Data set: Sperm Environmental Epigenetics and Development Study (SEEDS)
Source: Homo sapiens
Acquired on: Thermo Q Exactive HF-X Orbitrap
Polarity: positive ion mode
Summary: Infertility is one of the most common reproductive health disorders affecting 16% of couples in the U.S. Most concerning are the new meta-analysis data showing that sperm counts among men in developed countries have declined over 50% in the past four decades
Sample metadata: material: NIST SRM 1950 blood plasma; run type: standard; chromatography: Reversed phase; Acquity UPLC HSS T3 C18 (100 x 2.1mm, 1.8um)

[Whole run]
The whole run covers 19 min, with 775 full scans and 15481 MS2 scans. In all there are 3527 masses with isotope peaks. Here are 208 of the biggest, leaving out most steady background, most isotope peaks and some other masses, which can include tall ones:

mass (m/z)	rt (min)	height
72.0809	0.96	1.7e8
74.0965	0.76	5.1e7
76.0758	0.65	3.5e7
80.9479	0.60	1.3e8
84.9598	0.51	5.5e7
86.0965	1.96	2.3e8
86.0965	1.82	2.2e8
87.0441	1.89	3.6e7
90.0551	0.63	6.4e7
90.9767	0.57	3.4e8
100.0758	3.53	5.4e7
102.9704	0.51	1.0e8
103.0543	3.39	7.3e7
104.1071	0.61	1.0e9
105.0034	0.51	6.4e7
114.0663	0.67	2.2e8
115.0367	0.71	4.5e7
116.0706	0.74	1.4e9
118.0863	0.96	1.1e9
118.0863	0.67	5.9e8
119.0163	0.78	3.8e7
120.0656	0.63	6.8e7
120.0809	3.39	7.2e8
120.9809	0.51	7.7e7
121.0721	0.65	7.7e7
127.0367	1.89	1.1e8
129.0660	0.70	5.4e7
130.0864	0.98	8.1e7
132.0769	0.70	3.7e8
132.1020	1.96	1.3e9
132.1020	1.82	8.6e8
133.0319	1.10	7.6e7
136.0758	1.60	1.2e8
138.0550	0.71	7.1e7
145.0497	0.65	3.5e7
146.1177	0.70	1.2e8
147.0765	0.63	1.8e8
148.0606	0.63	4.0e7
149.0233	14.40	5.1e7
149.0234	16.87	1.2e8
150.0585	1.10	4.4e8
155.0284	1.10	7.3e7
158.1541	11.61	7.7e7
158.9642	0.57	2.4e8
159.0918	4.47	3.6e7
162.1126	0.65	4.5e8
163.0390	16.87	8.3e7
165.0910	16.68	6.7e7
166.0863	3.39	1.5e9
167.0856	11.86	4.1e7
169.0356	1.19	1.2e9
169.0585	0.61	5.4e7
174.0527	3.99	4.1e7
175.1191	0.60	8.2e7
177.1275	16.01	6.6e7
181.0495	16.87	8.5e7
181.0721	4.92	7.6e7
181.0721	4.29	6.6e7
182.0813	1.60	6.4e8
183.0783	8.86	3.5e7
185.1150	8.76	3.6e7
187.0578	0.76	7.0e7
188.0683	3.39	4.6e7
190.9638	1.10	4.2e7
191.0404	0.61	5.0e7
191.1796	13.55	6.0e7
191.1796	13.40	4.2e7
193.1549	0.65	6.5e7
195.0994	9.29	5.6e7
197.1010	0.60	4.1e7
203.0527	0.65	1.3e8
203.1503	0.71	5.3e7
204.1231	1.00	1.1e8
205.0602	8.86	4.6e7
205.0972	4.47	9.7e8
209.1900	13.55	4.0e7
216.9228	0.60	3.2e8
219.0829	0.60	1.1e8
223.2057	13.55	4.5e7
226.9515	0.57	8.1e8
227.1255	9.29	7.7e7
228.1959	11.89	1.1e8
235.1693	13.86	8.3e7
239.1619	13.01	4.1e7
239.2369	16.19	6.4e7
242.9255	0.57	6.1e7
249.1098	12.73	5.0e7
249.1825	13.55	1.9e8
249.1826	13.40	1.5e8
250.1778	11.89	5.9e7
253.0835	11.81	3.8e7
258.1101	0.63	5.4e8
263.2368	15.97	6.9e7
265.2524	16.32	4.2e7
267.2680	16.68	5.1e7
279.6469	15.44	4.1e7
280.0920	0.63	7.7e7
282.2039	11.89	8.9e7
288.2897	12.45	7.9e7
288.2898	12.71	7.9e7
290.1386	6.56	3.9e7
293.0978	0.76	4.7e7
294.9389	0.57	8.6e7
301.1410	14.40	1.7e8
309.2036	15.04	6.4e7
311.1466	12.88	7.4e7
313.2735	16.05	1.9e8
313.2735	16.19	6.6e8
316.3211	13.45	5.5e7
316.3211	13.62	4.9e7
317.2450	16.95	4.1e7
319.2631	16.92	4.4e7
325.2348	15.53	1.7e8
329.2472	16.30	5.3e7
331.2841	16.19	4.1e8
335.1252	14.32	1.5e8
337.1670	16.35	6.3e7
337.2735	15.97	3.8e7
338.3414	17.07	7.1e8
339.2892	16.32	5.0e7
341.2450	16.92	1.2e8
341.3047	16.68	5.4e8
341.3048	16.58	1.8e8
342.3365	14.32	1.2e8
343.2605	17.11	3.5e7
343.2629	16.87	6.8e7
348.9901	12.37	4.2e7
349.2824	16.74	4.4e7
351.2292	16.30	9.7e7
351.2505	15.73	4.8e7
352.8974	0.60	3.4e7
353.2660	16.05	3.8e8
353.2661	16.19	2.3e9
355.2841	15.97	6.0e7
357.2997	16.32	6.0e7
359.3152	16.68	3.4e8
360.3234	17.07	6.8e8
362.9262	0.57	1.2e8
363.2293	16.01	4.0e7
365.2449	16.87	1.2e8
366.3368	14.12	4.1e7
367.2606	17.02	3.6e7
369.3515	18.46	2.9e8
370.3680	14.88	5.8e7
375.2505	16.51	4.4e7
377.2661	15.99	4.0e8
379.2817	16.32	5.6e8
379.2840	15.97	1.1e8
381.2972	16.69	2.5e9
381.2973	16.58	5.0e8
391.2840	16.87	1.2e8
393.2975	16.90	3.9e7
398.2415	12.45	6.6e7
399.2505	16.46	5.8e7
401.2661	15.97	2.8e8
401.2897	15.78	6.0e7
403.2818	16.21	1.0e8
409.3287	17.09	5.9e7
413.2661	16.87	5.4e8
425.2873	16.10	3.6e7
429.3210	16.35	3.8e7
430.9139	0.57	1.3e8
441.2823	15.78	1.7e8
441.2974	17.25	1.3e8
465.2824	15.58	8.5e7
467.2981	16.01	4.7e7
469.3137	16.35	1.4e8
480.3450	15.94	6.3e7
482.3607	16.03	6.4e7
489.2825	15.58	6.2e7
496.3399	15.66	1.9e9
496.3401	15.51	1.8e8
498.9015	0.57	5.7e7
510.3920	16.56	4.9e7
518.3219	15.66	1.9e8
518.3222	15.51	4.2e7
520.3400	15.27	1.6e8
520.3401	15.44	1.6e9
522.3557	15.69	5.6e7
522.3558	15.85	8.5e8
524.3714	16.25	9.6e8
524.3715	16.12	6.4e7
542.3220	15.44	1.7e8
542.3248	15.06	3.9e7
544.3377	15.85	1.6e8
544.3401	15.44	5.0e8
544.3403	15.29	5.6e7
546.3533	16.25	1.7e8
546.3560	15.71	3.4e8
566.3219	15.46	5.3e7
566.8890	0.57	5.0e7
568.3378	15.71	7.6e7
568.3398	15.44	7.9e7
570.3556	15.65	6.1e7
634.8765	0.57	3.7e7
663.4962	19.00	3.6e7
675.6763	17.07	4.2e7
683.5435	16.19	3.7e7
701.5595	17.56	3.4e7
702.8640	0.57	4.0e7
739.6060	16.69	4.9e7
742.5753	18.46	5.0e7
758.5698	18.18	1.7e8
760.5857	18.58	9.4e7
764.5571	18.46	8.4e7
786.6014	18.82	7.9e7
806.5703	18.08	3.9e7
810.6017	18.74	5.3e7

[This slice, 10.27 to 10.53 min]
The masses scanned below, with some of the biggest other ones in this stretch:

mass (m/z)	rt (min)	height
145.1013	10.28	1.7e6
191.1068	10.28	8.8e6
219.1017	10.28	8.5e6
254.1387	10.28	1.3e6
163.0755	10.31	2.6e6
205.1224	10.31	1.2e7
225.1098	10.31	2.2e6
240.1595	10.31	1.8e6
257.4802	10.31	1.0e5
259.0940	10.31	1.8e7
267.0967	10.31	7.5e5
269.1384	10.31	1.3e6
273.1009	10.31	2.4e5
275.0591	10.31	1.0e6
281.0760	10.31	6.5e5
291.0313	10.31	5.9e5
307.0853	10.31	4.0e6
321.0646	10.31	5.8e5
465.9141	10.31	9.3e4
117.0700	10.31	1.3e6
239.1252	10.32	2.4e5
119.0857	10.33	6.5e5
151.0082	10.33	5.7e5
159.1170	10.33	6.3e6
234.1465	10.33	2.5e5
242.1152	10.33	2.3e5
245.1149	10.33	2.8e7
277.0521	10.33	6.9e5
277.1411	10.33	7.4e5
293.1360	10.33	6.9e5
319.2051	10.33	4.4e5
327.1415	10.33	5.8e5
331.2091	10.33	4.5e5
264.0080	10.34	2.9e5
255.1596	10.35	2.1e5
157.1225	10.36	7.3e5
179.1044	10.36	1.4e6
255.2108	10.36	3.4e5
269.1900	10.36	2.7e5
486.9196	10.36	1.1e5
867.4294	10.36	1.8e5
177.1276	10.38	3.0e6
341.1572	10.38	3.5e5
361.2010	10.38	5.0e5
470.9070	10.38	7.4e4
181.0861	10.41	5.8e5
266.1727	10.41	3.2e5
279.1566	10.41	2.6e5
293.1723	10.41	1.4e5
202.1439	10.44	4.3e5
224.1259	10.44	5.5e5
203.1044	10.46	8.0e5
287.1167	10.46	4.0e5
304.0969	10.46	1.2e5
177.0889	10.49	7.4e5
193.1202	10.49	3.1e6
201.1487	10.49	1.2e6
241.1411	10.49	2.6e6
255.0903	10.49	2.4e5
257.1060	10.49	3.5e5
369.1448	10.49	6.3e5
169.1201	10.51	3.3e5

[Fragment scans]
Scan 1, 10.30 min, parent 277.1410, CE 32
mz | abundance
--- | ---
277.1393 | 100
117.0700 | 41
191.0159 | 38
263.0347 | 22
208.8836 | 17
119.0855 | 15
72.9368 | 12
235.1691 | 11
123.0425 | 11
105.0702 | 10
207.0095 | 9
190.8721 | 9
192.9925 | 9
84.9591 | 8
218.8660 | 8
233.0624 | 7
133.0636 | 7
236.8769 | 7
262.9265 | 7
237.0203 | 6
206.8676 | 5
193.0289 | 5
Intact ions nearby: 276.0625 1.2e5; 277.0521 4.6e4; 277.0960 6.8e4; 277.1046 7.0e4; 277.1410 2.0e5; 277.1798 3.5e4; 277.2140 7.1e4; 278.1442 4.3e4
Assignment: Reads as inorganic or metal-containing ion. A better scan would help confirm this. The spectrum may be mixed.

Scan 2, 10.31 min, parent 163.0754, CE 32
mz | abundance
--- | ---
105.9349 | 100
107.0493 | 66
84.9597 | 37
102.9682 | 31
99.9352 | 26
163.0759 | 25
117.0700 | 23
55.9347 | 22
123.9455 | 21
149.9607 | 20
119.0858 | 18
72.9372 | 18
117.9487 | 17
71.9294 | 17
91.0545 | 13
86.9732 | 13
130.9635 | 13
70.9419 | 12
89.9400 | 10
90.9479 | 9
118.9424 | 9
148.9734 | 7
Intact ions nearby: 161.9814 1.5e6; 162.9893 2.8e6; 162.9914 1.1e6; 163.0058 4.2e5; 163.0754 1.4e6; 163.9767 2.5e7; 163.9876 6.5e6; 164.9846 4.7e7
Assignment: Composition C10H11O2+; not identified further. May be an in-source fragment. Much of the strong signal is not assigned to this ion. The spectrum may be mixed.

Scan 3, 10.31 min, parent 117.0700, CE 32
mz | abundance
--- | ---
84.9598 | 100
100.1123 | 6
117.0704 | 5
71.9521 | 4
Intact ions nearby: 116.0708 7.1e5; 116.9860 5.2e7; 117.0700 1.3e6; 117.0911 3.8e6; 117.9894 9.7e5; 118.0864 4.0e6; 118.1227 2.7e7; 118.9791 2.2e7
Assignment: Composition C9H9+; not identified further. May be an in-source fragment. Much of the strong signal is not assigned to this ion. The spectrum may be mixed.

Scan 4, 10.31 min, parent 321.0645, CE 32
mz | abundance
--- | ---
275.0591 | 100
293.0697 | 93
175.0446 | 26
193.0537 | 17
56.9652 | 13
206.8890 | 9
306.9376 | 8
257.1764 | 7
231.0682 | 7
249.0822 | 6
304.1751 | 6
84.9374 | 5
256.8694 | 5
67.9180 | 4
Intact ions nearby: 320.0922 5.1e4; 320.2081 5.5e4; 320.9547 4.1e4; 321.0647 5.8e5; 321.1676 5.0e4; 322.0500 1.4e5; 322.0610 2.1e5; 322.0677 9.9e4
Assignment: Reads as calcium adduct ion (CaC14H17O6+).

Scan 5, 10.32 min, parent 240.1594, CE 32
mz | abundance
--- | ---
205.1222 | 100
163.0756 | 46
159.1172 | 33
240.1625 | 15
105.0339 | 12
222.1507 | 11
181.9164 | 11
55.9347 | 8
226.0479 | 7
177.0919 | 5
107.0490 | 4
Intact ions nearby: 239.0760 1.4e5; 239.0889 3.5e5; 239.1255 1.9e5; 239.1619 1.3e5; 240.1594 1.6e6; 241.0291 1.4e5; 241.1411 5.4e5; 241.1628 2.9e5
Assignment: [M+NH4]+ of C13H18O3, probably 2-Hydroxyibuprofen, CC(C(=O)O)c1ccc(CC(C)(C)O)cc1. Class: Phenylpropanoic acids.
Peaks: m/z 205.1222 C13H17O2+ (H2O + NH3 lost); m/z 177.0919 C11H13O2+; m/z 163.0756 C10H11O2+ (*Cc1ccc(C(C)C(=O)O)cc1); m/z 159.1172 C12H15+; m/z 107.0490 C7H7O+ (C6H15NO2 lost); m/z 105.0339 C7H5O+
Chance of each structure for C13H18O3 [M+NH4]+: 2-Hydroxyibuprofen, CC(C(=O)O)c1ccc(CC(C)(C)O)cc1: 0.78; other: 0.22

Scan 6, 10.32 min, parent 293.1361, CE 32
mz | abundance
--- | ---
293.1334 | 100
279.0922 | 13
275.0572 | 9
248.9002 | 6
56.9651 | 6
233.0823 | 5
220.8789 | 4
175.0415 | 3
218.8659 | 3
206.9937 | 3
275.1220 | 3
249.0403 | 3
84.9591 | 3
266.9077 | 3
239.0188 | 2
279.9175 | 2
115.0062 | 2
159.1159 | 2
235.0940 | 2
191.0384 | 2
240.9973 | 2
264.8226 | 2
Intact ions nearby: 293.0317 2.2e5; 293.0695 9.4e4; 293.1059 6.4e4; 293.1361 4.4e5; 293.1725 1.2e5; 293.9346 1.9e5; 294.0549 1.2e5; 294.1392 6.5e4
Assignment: Reads as inorganic or metal-containing ion. A better scan would help confirm this. The spectrum may be mixed.

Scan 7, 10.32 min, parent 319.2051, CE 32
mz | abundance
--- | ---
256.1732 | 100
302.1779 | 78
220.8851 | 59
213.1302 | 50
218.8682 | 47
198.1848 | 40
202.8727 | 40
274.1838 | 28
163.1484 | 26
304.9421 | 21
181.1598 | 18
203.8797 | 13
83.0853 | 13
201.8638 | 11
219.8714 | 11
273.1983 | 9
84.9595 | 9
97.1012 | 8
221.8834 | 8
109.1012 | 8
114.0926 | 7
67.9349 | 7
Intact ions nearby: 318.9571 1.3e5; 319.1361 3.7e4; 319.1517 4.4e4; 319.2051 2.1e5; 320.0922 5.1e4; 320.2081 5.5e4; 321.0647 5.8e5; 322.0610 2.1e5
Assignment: Mass differences fit NH3 to 302.1779. Low-mass fragments fit 163.1484 C12H19+, 109.1012 C8H13+, 97.1012 C7H13+, 83.0853 C6H11+. The spectrum may be mixed.

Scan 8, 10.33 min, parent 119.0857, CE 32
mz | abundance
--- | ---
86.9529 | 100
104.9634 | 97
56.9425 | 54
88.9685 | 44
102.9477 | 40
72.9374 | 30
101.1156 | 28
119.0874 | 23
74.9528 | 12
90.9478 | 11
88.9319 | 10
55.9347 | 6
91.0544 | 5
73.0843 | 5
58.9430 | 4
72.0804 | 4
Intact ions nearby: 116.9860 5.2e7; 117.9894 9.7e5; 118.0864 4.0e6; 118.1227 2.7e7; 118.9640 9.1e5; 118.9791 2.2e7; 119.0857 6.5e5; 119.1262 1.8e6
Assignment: Composition C9H11+; not identified further. May be an in-source fragment. Much of the strong signal is not assigned to this ion. The spectrum may be mixed.

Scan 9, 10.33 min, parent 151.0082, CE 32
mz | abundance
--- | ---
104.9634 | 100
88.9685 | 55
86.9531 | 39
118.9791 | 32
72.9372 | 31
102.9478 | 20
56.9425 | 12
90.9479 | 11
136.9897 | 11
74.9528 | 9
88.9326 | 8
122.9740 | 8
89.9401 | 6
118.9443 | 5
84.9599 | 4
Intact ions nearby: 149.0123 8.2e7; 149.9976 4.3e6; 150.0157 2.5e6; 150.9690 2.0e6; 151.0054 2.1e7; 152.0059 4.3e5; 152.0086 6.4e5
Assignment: Reads as inorganic or metal-containing ion.

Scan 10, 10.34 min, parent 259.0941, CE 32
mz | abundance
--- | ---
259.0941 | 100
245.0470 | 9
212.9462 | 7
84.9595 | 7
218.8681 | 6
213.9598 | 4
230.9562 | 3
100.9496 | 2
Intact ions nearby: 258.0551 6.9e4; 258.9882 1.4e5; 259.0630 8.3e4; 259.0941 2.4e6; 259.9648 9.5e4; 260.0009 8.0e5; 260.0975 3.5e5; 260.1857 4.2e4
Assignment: Composition C13H16NaO4+; not identified further. Another ion of the same compound would help confirm this.

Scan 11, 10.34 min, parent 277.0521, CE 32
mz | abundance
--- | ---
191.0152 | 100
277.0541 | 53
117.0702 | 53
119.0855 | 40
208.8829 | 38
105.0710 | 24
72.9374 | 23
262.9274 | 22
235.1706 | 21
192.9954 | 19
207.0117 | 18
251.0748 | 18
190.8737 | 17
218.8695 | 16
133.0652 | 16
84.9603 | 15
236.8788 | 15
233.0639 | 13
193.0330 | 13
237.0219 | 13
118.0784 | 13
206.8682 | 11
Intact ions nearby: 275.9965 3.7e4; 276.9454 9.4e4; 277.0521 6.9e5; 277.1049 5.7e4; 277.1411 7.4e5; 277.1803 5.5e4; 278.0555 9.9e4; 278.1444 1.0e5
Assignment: Low-mass fragments fit 119.0855 C9H11+, 117.0702 C9H9+. The spectrum may be mixed.

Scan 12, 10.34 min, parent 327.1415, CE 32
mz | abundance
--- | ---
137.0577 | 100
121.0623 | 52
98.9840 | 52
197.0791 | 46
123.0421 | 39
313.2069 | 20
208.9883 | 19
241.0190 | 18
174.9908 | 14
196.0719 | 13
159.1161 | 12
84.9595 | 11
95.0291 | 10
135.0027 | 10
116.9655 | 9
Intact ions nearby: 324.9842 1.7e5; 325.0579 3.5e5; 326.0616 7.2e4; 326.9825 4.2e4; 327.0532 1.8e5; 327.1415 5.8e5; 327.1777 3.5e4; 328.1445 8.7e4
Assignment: Ranked ion formulas (unconfirmed): C14H24NaO7+, score 0.55. If right, neutral C14H24O7, [M+Na]+. If C14H24NaO7+: fragment formulas: 197.0791 C8H14NaO4+, 159.1161 C12H15+, 137.0577 C6H10NaO2+, 123.0421 C5H8NaO2+, 121.0623 C6H10NaO+.

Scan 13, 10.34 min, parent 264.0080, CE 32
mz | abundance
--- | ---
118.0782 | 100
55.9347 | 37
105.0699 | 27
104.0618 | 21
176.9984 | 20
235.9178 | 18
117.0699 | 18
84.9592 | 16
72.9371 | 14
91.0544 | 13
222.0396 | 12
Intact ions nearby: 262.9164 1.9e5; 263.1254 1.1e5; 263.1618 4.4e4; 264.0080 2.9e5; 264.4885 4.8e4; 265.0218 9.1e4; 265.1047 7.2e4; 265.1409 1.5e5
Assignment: Not annotated.

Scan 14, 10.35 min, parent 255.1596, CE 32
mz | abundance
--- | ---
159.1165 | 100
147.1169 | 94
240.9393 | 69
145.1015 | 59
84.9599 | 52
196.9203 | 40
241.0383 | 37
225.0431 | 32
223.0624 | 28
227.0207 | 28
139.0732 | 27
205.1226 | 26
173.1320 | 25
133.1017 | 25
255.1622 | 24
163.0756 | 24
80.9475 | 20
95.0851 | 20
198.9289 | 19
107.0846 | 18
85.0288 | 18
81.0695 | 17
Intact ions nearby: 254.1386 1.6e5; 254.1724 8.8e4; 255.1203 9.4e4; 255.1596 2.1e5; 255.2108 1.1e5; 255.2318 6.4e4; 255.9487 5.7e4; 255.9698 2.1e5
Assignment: Best ion formula, uncertain: C14H23O4+. The spectrum may be mixed.

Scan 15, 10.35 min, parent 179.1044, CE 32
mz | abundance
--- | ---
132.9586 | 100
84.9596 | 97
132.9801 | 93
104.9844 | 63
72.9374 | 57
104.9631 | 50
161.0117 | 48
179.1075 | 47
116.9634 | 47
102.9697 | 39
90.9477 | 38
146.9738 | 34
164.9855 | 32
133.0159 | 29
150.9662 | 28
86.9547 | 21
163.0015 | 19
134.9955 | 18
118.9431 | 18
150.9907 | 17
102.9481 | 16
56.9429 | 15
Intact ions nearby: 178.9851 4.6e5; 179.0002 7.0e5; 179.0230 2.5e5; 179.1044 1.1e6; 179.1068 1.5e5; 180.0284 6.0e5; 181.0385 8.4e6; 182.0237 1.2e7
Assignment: Best ion formula, uncertain: C9H16NaO2+. Another ion of the same compound would help confirm this. Much of the strong signal is not assigned to this ion. The spectrum may be mixed.

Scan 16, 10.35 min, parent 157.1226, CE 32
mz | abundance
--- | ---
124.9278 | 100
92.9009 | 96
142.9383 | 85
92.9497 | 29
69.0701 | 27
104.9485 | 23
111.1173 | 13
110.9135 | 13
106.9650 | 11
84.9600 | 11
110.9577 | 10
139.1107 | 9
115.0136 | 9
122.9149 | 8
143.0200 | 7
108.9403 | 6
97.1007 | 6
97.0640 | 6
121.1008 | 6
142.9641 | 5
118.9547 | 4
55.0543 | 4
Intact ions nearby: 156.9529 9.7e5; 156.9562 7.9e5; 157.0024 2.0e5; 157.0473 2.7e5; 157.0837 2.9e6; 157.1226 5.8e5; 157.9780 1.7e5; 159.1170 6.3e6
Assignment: Likely formula C9H16O2 ([M+H]+, ion C9H17O2+). Much of the strong signal is not assigned to this ion. The spectrum may be mixed.

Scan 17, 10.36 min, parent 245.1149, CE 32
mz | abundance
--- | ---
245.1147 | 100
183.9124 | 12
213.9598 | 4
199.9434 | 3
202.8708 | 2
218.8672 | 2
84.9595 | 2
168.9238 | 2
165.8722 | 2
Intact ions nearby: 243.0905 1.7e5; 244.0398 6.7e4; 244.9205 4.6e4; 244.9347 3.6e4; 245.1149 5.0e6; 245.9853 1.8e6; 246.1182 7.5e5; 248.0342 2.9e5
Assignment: Appears at about the same time as scan 5, and the two masses fit one molecule, C13H18O3, as [M+NH4]+ there and [M+Na]+ here. From this scan alone: Reads as inorganic or metal-containing ion. A better scan would help confirm this.

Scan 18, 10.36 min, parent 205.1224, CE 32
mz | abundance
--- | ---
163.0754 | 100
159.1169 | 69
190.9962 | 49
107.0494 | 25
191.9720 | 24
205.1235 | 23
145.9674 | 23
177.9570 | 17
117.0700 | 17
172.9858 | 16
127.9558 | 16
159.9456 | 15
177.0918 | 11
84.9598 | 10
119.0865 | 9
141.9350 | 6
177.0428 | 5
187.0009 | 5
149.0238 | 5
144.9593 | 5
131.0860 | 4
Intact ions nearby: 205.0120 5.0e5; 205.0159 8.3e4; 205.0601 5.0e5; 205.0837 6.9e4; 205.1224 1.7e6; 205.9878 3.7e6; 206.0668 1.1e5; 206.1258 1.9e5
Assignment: Elutes with scan 5, and together they fit one molecule, C13H18O3, as [M+NH4]+ there and [M+H-H2O]+ here. Tentatively 2-Hydroxyibuprofen, CC(C(=O)O)c1ccc(CC(C)(C)O)cc1 (C13H18O3, [M+H-H2O]+).
Peaks: m/z 205.1235 precursor; m/z 177.0918 C11H13O2+ (C2H4 lost); m/z 163.0754 C10H11O2+ (C3H6 lost); m/z 159.1169 C12H15+ (CH2O2 lost); m/z 131.0860 C10H11+ (C3H6O2 lost); m/z 119.0865 C9H11+ (C4H6O2 lost); m/z 117.0700 C9H9+ (C4H8O2 lost); m/z 107.0494 C7H7O+ (C6H10O lost)
Chance of each structure: 2-Hydroxyibuprofen, CC(C(=O)O)c1ccc(CC(C)(C)O)cc1 as [M+H-H2O]+: 0.54; 2-(4-but-2-enylphenyl)propanoic acid, CC=CCc1ccc(C(C)C(=O)O)cc1 as [M+H]+: 0.04; 1-Hydroxyibuprofen, CC(C(=O)O)c1ccc(C(O)C(C)C)cc1 as [M+H-H2O]+: 0.03; other: 0.39

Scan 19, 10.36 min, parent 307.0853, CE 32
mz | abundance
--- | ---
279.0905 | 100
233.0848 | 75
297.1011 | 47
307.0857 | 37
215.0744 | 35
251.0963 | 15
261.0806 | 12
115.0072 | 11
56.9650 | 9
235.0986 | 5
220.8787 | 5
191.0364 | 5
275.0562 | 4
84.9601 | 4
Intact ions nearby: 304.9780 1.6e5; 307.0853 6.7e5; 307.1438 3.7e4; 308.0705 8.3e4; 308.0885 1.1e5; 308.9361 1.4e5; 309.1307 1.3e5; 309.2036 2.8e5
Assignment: Reads as calcium adduct ion (CaC14H19O5+).

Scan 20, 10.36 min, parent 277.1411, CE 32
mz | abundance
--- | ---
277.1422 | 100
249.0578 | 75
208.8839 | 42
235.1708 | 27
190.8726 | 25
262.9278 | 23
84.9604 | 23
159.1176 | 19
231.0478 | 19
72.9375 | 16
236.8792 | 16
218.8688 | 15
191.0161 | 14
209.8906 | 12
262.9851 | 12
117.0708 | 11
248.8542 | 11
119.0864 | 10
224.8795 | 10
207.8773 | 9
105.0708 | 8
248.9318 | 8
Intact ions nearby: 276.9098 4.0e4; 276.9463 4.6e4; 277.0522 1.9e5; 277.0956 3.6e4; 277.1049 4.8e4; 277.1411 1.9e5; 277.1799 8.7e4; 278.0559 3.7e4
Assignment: Reads as inorganic or metal-containing ion. A better scan would help confirm this. The spectrum may be mixed.

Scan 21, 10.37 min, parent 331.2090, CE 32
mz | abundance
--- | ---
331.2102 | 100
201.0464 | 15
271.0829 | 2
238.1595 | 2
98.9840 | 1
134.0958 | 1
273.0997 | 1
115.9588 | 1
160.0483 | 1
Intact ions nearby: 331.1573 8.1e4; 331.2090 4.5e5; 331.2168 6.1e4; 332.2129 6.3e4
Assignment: Best ion formula, uncertain: C21H29O3+. What was isolated is the M+2 isotope of that ion.

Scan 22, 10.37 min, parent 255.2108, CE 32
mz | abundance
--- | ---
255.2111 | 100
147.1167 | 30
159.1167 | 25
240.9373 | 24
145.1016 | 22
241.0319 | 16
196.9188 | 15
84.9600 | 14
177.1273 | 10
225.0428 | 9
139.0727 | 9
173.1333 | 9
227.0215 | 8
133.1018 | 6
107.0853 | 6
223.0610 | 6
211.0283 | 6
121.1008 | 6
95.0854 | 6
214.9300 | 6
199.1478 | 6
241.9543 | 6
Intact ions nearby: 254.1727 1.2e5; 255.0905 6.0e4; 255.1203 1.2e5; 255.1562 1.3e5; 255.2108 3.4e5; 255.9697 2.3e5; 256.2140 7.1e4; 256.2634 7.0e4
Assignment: Likely formula C19H30O2 ([M+H-2H2O]+, ion C19H27+). The spectrum may be mixed.

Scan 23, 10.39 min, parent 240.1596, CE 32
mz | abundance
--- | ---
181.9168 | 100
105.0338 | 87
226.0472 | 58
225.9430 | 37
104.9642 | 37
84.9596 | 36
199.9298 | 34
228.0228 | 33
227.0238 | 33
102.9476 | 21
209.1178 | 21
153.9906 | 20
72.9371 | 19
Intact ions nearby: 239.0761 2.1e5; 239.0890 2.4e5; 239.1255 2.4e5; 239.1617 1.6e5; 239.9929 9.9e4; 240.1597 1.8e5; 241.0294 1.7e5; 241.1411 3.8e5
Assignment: Best ion formula, uncertain: C13H22NO3+. A better scan would help confirm this. Much of the strong signal is not assigned to this ion. The spectrum may be mixed.

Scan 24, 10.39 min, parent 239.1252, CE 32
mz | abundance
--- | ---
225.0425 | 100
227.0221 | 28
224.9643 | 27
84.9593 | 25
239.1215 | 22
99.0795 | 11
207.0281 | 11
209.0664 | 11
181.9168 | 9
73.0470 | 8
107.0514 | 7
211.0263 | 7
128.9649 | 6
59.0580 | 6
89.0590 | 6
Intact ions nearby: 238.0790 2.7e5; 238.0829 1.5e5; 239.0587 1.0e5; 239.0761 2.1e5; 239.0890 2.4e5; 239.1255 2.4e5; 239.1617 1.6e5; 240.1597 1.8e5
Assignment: Reads as siloxane background ion. The spectrum may be mixed.

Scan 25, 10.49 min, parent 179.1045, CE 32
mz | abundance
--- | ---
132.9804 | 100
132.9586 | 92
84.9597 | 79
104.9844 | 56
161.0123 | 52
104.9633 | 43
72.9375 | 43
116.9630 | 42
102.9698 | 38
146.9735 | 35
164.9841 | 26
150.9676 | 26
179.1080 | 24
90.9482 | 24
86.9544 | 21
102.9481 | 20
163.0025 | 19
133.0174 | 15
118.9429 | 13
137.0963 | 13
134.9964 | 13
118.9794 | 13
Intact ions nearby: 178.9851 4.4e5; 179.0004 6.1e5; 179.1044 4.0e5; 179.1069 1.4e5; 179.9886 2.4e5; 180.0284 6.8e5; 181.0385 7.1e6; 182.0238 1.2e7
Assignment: Best ion formula, uncertain: C9H16NaO2+. Another ion of the same compound would help confirm this. Much of the strong signal is not assigned to this ion. The spectrum may be mixed.

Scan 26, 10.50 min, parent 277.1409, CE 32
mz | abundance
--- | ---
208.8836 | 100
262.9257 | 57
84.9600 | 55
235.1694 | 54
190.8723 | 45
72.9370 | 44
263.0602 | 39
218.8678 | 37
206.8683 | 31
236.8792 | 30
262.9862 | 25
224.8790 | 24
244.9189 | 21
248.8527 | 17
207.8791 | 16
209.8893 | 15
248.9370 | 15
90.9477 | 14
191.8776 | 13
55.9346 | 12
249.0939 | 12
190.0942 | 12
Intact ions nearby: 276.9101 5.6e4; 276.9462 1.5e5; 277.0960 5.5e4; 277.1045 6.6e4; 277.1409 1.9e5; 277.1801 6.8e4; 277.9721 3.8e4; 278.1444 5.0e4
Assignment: Reads as inorganic or metal-containing ion. The spectrum may be mixed.

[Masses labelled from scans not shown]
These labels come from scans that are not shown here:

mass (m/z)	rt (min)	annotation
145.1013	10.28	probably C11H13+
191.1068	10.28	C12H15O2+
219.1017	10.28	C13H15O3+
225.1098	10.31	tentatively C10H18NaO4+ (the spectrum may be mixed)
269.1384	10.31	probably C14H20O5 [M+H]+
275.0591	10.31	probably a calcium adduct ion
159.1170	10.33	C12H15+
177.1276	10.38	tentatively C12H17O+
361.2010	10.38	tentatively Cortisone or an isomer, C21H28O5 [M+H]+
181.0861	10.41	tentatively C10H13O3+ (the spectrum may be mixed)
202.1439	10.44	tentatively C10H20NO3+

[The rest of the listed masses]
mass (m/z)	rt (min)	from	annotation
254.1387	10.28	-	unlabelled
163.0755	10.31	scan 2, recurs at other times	probably C10H11O2+ (the spectrum may be mixed) (perhaps background, or a peak's tail)
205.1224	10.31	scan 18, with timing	probably [M+H-H2O]+ of the molecule that gives 240.1595 (likely 2-Hydroxyibuprofen)
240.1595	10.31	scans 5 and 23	likely 2-Hydroxyibuprofen, C13H18O3 [M+NH4]+
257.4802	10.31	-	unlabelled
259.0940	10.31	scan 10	probably C13H16NaO4+
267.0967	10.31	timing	probably [M+2Na-H]+ of the molecule that gives 240.1595 (likely 2-Hydroxyibuprofen)
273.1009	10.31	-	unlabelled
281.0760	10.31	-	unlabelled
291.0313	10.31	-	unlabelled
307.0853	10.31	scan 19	probably a calcium adduct ion
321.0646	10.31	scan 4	probably a calcium adduct ion
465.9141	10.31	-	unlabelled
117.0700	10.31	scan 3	probably C9H9+ (the spectrum may be mixed)
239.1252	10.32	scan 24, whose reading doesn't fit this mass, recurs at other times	unlabelled (perhaps background, or a peak's tail)
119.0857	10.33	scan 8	probably C9H11+ (the spectrum may be mixed)
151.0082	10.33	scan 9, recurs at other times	probably an inorganic or metal-containing ion (perhaps background, or a peak's tail)
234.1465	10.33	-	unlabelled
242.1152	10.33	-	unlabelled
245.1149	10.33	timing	probably [M+Na]+ of the molecule that gives 240.1595 (likely 2-Hydroxyibuprofen)
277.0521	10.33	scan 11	unlabelled
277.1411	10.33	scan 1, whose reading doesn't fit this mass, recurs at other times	unlabelled (perhaps background, or a peak's tail)
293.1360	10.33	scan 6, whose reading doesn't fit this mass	unlabelled
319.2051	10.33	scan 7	unlabelled
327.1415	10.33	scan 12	unlabelled
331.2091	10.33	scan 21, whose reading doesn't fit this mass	unlabelled
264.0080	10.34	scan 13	unlabelled
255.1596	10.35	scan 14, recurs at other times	tentatively C14H23O4+ (the spectrum may be mixed) (perhaps background, or a peak's tail)
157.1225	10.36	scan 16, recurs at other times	probably C9H16O2 [M+H]+ (the spectrum may be mixed) (perhaps background, or a peak's tail)
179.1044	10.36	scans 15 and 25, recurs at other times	tentatively C9H16NaO2+ (the spectrum may be mixed) (perhaps background, or a peak's tail)
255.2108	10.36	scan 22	probably C19H30O2 [M+H-2H2O]+ (the spectrum may be mixed)
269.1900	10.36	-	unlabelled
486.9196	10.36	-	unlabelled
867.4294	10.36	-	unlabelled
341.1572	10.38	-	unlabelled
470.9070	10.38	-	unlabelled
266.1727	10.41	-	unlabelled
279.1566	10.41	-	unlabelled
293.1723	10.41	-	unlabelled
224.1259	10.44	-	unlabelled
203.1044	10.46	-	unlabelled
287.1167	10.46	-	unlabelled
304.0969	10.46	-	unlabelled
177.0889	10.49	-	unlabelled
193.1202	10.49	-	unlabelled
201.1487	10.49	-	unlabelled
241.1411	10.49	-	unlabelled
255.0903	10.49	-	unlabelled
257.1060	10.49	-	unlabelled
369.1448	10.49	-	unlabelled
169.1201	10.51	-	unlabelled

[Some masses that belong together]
- At 10.31 min, 4 masses probably come from one molecule, likely 2-Hydroxyibuprofen (C13H18O3): 240.1595 [M+NH4]+, 245.1149 [M+Na]+, 205.1224 [M+H-H2O]+ and 267.0967 [M+2Na-H]+.